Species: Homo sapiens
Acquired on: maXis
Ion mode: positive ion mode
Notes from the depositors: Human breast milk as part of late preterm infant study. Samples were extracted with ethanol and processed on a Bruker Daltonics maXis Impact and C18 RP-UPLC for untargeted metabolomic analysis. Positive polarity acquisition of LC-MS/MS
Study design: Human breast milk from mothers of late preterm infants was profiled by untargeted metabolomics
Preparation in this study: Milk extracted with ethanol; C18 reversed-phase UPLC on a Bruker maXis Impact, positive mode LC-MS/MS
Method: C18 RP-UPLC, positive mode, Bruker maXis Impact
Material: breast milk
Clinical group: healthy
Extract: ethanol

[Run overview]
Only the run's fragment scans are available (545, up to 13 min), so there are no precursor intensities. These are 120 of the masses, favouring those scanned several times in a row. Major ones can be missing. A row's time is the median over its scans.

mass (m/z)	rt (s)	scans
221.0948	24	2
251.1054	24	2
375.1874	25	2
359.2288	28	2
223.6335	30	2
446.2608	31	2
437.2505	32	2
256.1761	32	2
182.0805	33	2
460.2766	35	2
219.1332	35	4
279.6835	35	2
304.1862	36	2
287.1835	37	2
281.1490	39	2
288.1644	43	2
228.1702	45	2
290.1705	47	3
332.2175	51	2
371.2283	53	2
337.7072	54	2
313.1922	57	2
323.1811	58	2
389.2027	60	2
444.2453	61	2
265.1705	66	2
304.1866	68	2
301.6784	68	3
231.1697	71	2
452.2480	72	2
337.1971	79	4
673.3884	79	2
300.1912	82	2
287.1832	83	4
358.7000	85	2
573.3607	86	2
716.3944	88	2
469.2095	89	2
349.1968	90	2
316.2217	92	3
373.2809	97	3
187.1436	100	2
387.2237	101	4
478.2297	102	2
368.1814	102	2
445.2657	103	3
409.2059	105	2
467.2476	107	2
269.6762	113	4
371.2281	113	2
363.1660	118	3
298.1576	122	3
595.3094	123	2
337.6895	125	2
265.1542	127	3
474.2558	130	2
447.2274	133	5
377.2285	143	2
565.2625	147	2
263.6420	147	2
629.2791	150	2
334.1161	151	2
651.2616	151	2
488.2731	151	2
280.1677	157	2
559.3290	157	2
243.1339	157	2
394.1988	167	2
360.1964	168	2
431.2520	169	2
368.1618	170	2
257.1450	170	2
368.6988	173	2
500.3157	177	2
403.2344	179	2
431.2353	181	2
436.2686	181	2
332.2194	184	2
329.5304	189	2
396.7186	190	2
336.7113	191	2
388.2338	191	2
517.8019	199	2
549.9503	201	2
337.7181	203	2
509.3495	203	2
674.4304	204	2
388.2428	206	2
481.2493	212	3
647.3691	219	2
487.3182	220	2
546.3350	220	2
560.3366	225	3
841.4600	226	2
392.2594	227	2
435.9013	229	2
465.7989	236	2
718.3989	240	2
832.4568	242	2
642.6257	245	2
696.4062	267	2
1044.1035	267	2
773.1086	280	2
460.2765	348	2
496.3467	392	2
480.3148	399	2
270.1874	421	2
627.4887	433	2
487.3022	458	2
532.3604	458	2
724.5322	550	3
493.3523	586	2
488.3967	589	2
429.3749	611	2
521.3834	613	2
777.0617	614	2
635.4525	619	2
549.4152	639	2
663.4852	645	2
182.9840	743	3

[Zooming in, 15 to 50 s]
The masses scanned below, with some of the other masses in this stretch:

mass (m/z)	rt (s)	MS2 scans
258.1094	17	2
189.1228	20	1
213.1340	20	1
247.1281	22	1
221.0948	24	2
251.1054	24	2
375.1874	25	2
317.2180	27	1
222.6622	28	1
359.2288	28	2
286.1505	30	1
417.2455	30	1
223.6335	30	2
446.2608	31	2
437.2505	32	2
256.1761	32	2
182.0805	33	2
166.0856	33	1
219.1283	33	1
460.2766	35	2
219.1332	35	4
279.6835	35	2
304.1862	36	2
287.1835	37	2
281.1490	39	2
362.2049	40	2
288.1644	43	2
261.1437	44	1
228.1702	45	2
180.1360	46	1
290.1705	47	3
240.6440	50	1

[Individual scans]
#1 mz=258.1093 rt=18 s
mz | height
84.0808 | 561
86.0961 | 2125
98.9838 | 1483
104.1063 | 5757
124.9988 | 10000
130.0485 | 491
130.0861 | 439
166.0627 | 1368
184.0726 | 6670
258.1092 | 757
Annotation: [M+H]+ of Glycero-3-phosphocholine (C8H20NO6P); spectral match. C[N+](C)(C)CCOP(=O)([O-])OCC(O)CO. Belongs to Lipids and lipid-like molecules / Glycerophospholipids.
Fragment ions: m/z 258.1092 C8H21NO6P+ precursor; m/z 184.0726 C5H15NO4P+ phosphocholine head group; m/z 166.0627 C5H13NO3P+ (*P(=O)([O-])OCC[N+](C)(C)C); m/z 124.9988 C2H6O4P+; m/z 104.1063 C5H14NO+ choline; m/z 98.9838 H4O4P+; m/z 86.0961 C5H12N+

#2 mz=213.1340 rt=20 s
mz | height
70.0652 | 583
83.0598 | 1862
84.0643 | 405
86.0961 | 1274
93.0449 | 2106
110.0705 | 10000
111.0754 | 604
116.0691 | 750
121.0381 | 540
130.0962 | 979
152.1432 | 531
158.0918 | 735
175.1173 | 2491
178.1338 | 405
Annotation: C9H17N4O2+; most likely C9H16N4O2 as [M+H]+. No structure assigned. Likely class: Carboxylic acids and derivatives.
Fragment ions: m/z 175.1173 C6H15N4O2+; m/z 158.0918 C6H12N3O2+; m/z 130.0962 C5H12N3O+; m/z 121.0381 C6H5N2O+; m/z 116.0691 C5H10NO2+; m/z 110.0705 C5H8N3+; m/z 93.0449 C5H5N2+; m/z 86.0961 C5H12N+; m/z 83.0598 C4H7N2+; m/z 70.0652 C4H8N+
Structure candidates for C9H16N4O2 [M+H]+, most likely first: 15% 3-aminopropyl (2S)-2-amino-3-(1H-imidazol-5-yl)propanoate, NCCCOC(=O)C(N)Cc1cnc[nH]1; 8% NC(Cc1cnc[nH]1)C(=O)NCCCO (in silico); 3% CC(O)CNC(=O)C(N)Cc1cnc[nH]1 (in silico); 74% not listed

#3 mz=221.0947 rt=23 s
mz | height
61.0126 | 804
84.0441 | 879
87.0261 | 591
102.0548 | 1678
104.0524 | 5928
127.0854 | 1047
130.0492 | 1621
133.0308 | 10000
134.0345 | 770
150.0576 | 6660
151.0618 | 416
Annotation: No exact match. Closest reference: Met-C4:0, CCCC(=O)NC(CCSC)C(=O)O ([M+H]+ 220.1002), shifted by +0.9952 (+N -CH). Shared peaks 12, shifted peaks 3. Ion C8H17N2O3S+, neutral C8H16N2O3S. The scaffold is a hypothesis.
Fragment ions: m/z 150.0576 C5H12NO2S+; m/z 133.0308 C5H9O2S+; m/z 127.0854 C6H11N2O+; m/z 104.0524 C4H10NS+; m/z 102.0548 C4H8NO2+; m/z 87.0261 C4H7S+; m/z 84.0441 C4H6NO+

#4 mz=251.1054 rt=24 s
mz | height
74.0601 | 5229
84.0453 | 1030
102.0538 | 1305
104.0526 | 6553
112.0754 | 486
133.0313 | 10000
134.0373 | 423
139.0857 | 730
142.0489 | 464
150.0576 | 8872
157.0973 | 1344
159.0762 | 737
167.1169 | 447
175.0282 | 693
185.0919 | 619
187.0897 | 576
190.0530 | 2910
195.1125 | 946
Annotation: Tentative: Thr-Met (C9H18N2O4S, [M+H]+), OC(=O)C(CCSC)NC(=O)C(N)C(C)O, or a close isomer. Compound class: Organic acids and derivatives / Carboxylic acids and derivatives.
Fragment ions: m/z 190.0530 C7H12NO3S+; m/z 187.0897 C8H15N2OS+; m/z 159.0762 C6H11N2O3+; m/z 157.0973 C7H13N2O2+; m/z 150.0576 C5H12NO2S+; m/z 139.0857 C7H11N2O+; m/z 133.0313 C5H9O2S+; m/z 104.0526 C4H10NS+; m/z 102.0538 C4H8NO2+; m/z 74.0601 C3H8NO+

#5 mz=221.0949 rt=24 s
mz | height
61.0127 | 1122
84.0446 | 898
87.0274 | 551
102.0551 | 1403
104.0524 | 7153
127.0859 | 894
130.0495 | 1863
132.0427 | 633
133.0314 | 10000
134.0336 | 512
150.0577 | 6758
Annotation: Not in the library, but it fragments like Met-C4:0 (CCCC(=O)NC(CCSC)C(=O)O) offset by +0.9952 = +N -CH. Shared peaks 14, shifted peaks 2. Formula C8H16N2O3S, [M+H]+. The link is tentative.
Fragment ions: m/z 150.0577 C5H12NO2S+; m/z 133.0314 C5H9O2S+; m/z 127.0859 C6H11N2O+; m/z 104.0524 C4H10NS+; m/z 102.0551 C4H8NO2+; m/z 84.0446 C4H6NO+

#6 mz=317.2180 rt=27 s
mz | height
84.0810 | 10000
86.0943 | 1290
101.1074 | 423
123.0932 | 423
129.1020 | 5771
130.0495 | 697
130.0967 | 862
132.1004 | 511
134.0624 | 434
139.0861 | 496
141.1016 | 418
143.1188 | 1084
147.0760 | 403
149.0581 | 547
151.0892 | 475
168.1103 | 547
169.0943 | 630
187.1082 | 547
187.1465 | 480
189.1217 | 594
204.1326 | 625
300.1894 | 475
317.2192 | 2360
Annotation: Level 3: related to the [M+H]+ ion of H-Lys-Leu-OH, CC(C)CC(NC(=O)C(N)CCCCN)C(=O)O, with +C2H3NO (+57.0215 Da). (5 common, 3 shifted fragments) Likely C14H28N4O4, observed as [M+H]+. The formula is firmer than the structure.
Fragment ions: m/z 317.2192 C14H29N4O4+ precursor; m/z 300.1894 C14H26N3O4+; m/z 204.1326 C8H18N3O3+; m/z 189.1217 C8H17N2O3+; m/z 147.0760 C5H11N2O3+; m/z 141.1016 C7H13N2O+; m/z 132.1004 C6H14NO2+; m/z 130.0495 C5H8NO3+; m/z 101.1074 C5H13N2+; m/z 84.0810 C5H10N+

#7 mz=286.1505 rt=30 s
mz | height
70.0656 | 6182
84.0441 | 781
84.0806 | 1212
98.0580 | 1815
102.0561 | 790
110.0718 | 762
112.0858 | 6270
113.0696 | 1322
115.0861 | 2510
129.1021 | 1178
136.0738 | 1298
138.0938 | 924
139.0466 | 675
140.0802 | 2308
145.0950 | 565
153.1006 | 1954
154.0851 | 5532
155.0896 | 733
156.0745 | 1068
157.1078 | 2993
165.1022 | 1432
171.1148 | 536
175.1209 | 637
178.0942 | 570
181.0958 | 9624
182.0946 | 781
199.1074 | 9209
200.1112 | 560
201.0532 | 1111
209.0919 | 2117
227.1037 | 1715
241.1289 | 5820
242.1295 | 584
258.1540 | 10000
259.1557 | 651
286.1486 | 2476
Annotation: Composition C11H20N5O4+; not identified further. Likely class: Carboxylic acids and derivatives.
Fragment ions: m/z 286.1486 C11H20N5O4+ precursor; m/z 258.1540 C10H20N5O3+; m/z 241.1289 C10H17N4O3+; m/z 209.0919 C10H13N2O3+; m/z 199.1074 C9H15N2O3+; m/z 181.0958 C9H13N2O2+; m/z 165.1022 C9H13N2O+; m/z 157.1078 C6H13N4O+; m/z 154.0851 C8H12NO2+; m/z 153.1006 C8H13N2O+; m/z 140.0802 C6H10N3O+; m/z 136.0738 C6H8N4+•; m/z 115.0861 C5H11N2O+; m/z 113.0696 C5H9N2O+; m/z 112.0858 C5H10N3+; m/z 84.0806 C5H10N+; m/z 84.0441 C4H6NO+; m/z 70.0656 C4H8N+
Structure candidates for C11H19N5O4 [M+H]+, most likely first: 26% cyclo(L-arginyl-glutamyl), N=C(N)NCCCC1NC(=O)C(CCC(=O)O)NC1=O; 74% not listed

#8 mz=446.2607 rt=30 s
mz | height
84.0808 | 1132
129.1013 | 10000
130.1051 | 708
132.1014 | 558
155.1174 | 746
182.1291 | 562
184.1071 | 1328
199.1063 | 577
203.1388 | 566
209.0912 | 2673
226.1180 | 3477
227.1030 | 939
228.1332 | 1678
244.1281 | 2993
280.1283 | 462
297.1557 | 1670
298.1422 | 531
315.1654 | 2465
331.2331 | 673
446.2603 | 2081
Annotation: C19H36N5O7+; most likely C19H35N5O7 as [M+H]+. No structure assigned.
Fragment ions: m/z 446.2603 C19H36N5O7+ precursor; m/z 331.2331 C15H31N4O4+; m/z 315.1654 C13H23N4O5+; m/z 244.1281 C10H18N3O4+; m/z 228.1332 C10H18N3O3+; m/z 227.1030 C10H15N2O4+; m/z 226.1180 C10H16N3O3+; m/z 209.0912 C10H13N2O3+; m/z 203.1388 C9H19N2O3+; m/z 199.1063 C9H15N2O3+; m/z 184.1071 C8H14N3O2+; m/z 155.1174 C8H15N2O+; m/z 132.1014 C6H14NO2+; m/z 84.0808 C5H10N+
Structure candidates for C19H35N5O7 [M+H]+, most likely first: 12% CC(C)CC(NC(=O)C(C)NC(=O)C(CCCCN)NC(=O)C(N)CC(=O)O)C(=O)O (in silico); 4% CCC(C)C(NC(=O)C(C)NC(=O)C(CCCCN)NC(=O)C(N)CC(=O)O)C(=O)O (in silico); 84% not listed

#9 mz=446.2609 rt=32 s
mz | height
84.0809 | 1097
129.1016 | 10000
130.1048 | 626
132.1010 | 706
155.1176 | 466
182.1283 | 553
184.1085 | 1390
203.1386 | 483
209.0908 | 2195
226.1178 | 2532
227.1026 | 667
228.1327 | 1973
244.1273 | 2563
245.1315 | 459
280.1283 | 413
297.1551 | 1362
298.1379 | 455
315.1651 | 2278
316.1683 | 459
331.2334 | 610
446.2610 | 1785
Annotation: C19H36N5O7+; most likely C19H35N5O7 as [M+H]+. No structure assigned.
Fragment ions: m/z 446.2610 C19H36N5O7+ precursor; m/z 331.2334 C15H31N4O4+; m/z 315.1651 C13H23N4O5+; m/z 298.1379 C13H20N3O5+; m/z 297.1551 C13H21N4O4+; m/z 244.1273 C10H18N3O4+; m/z 228.1327 C10H18N3O3+; m/z 227.1026 C10H15N2O4+; m/z 226.1178 C10H16N3O3+; m/z 209.0908 C10H13N2O3+; m/z 203.1386 C9H19N2O3+; m/z 182.1283 C9H16N3O+; m/z 155.1176 C8H15N2O+; m/z 132.1010 C6H14NO2+; m/z 84.0809 C5H10N+
Structure candidates for C19H35N5O7 [M+H]+, most likely first: 12% CC(C)CC(NC(=O)C(C)NC(=O)C(CCCCN)NC(=O)C(N)CC(=O)O)C(=O)O (in silico); 4% CCC(C)C(NC(=O)C(C)NC(=O)C(CCCCN)NC(=O)C(N)CC(=O)O)C(=O)O (in silico); 84% not listed

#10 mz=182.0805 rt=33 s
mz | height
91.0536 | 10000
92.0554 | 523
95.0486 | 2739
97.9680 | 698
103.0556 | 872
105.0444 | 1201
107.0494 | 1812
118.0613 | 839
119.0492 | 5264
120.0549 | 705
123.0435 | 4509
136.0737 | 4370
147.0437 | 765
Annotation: Putatively Tyrosine (C9H11NO3, [M+H]+): NC(Cc1ccc(O)cc1)C(=O)O. (Organic acids and derivatives > Carboxylic acids and derivatives).
Fragment ions: m/z 147.0437 C9H7O2+; m/z 123.0435 C7H7O2+; m/z 119.0492 C8H7O+; m/z 107.0494 C7H7O+ hydroxybenzyl; m/z 95.0486 C6H7O+ (*c1ccc(O)cc1); m/z 91.0536 C7H7+ benzyl/tropylium

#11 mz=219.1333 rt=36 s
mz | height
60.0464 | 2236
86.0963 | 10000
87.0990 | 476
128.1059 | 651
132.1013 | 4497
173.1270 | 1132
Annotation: C9H19N2O4+; most likely C9H18N2O4 as [M+H]+. No structure assigned. Likely class: Carboxylic acids and derivatives.
Fragment ions: m/z 173.1270 C8H17N2O2+; m/z 132.1013 C6H14NO2+; m/z 128.1059 C7H14NO+; m/z 86.0963 C5H12N+

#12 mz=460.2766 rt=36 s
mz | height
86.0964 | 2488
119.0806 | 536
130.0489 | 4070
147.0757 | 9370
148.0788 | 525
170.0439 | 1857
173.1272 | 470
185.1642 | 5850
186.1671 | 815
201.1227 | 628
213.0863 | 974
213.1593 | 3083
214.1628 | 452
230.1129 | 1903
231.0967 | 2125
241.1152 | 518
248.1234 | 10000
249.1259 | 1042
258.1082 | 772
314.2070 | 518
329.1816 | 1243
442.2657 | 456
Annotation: C20H38N5O7+; most likely C20H37N5O7 as [M+H]+. No structure assigned.
Fragment ions: m/z 442.2657 C20H36N5O6+; m/z 314.2070 C15H28N3O4+; m/z 258.1082 C10H16N3O5+; m/z 248.1234 C9H18N3O5+; m/z 231.0967 C9H15N2O5+; m/z 230.1129 C9H16N3O4+; m/z 213.1593 C11H21N2O2+; m/z 213.0863 C9H13N2O4+; m/z 201.1227 C9H17N2O3+; m/z 185.1642 C10H21N2O+; m/z 173.1272 C8H17N2O2+; m/z 170.0439 C7H8NO4+; m/z 147.0757 C5H11N2O3+; m/z 130.0489 C5H8NO3+; m/z 119.0806 C4H11N2O2+; m/z 86.0964 C5H12N+

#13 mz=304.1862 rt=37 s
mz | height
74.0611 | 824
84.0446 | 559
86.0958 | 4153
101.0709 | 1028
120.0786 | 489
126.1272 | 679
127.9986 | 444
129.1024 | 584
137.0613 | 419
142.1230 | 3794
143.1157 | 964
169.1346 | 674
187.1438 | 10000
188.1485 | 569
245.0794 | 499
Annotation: C13H26N3O5+; most likely C13H25N3O5 as [M+H]+. No structure assigned.
Fragment ions: m/z 187.1438 C9H19N2O2+; m/z 142.1230 C8H16NO+; m/z 126.1272 C8H16N+; m/z 101.0709 C4H9N2O+; m/z 86.0958 C5H12N+; m/z 84.0446 C4H6NO+
Structure candidates for C13H25N3O5 [M+H]+, most likely first: 15% Thr-Ile-Ala, CCC(C)C(NC(=O)C(N)C(C)O)C(=O)NC(C)C(=O)O; 8% Thr-Leu-Ala, CC(C)CC(NC(=O)C(N)C(C)O)C(=O)NC(C)C(=O)O; 77% not listed

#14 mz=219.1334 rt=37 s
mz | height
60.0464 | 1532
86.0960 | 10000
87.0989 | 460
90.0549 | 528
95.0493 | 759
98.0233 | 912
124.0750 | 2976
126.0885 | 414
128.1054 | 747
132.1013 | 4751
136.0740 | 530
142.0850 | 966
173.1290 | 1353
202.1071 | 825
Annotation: C9H19N2O4+; most likely C9H18N2O4 as [M+H]+. No structure assigned. Likely class: Carboxylic acids and derivatives.
Fragment ions: m/z 202.1071 C9H16NO4+; m/z 142.0850 C7H12NO2+; m/z 136.0740 C8H10NO+; m/z 132.1013 C6H14NO2+; m/z 128.1054 C7H14NO+; m/z 124.0750 C7H10NO+; m/z 98.0233 C4H4NO2+; m/z 95.0493 C6H7O+; m/z 90.0549 C3H8NO2+; m/z 86.0960 C5H12N+

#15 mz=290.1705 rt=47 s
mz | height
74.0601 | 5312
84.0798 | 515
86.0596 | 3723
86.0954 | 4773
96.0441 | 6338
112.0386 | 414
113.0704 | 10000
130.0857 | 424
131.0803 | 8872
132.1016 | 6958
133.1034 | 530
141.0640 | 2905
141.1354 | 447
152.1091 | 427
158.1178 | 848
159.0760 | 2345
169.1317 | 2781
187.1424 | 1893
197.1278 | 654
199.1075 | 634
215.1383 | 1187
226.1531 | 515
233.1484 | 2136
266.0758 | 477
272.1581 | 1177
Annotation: C12H24N3O5+; most likely C12H23N3O5 as [M+H]+. No structure assigned.
Fragment ions: m/z 272.1581 C12H22N3O4+; m/z 233.1484 C10H21N2O4+; m/z 226.1531 C11H20N3O2+; m/z 215.1383 C10H19N2O3+; m/z 199.1075 C9H15N2O3+; m/z 197.1278 C10H17N2O2+; m/z 187.1424 C9H19N2O2+; m/z 169.1317 C9H17N2O+; m/z 159.0760 C6H11N2O3+; m/z 158.1178 C8H16NO2+; m/z 141.0640 C6H9N2O2+; m/z 132.1016 C6H14NO2+; m/z 131.0803 C5H11N2O2+; m/z 130.0857 C6H12NO2+; m/z 113.0704 C5H9N2O+; m/z 112.0386 C5H6NO2+; m/z 96.0441 C5H6NO+; m/z 86.0954 C5H12N+; m/z 86.0596 C4H8NO+; m/z 84.0798 C5H10N+; m/z 74.0601 C3H8NO+

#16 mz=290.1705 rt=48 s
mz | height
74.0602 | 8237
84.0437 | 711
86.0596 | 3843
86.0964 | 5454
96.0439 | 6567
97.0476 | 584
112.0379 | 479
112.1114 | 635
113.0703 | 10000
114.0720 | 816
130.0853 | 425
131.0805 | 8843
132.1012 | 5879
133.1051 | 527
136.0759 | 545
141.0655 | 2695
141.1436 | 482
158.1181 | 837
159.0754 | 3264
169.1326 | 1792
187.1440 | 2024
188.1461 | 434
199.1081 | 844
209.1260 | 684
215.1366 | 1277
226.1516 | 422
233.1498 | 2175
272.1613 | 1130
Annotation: C12H24N3O5+; most likely C12H23N3O5 as [M+H]+. No structure assigned.
Fragment ions: m/z 233.1498 C10H21N2O4+; m/z 215.1366 C10H19N2O3+; m/z 209.1260 C11H17N2O2+; m/z 187.1440 C9H19N2O2+; m/z 169.1326 C9H17N2O+; m/z 159.0754 C6H11N2O3+; m/z 141.0655 C6H9N2O2+; m/z 136.0759 C8H10NO+; m/z 132.1012 C6H14NO2+; m/z 131.0805 C5H11N2O2+; m/z 130.0853 C6H12NO2+; m/z 113.0703 C5H9N2O+; m/z 112.1114 C7H14N+; m/z 112.0379 C5H6NO2+; m/z 96.0439 C5H6NO+; m/z 86.0964 C5H12N+; m/z 86.0596 C4H8NO+; m/z 84.0437 C4H6NO+; m/z 74.0602 C3H8NO+

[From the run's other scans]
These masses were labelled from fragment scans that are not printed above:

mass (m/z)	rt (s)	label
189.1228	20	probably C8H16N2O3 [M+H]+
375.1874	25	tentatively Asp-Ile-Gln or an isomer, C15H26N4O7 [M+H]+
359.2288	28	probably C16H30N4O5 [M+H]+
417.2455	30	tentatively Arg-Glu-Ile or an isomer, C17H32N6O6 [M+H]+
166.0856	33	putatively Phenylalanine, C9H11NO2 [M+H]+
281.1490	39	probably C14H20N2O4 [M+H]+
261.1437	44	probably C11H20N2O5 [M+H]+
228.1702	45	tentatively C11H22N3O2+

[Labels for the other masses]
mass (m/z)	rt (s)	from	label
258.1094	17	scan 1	putatively Glycero-3-phosphocholine, C8H20NO6P [M+H]+
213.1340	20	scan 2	probably C9H16N4O2 [M+H]+
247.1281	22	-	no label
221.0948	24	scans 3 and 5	probably C8H16N2O3S [M+H]+
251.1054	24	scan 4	tentatively Thr-Met or an isomer, C9H18N2O4S [M+H]+
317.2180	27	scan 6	probably C14H28N4O4 [M+H]+
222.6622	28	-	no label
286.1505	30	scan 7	C11H20N5O4+
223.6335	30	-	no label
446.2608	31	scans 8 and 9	probably C19H35N5O7 [M+H]+
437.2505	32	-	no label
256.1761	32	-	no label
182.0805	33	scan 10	putatively Tyrosine, C9H11NO3 [M+H]+
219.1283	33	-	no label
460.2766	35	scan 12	probably C20H37N5O7 [M+H]+
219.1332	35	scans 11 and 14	probably C9H18N2O4 [M+H]+
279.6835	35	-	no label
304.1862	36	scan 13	probably C13H25N3O5 [M+H]+
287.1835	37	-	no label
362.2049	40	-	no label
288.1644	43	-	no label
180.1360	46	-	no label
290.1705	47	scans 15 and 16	probably C12H23N3O5 [M+H]+
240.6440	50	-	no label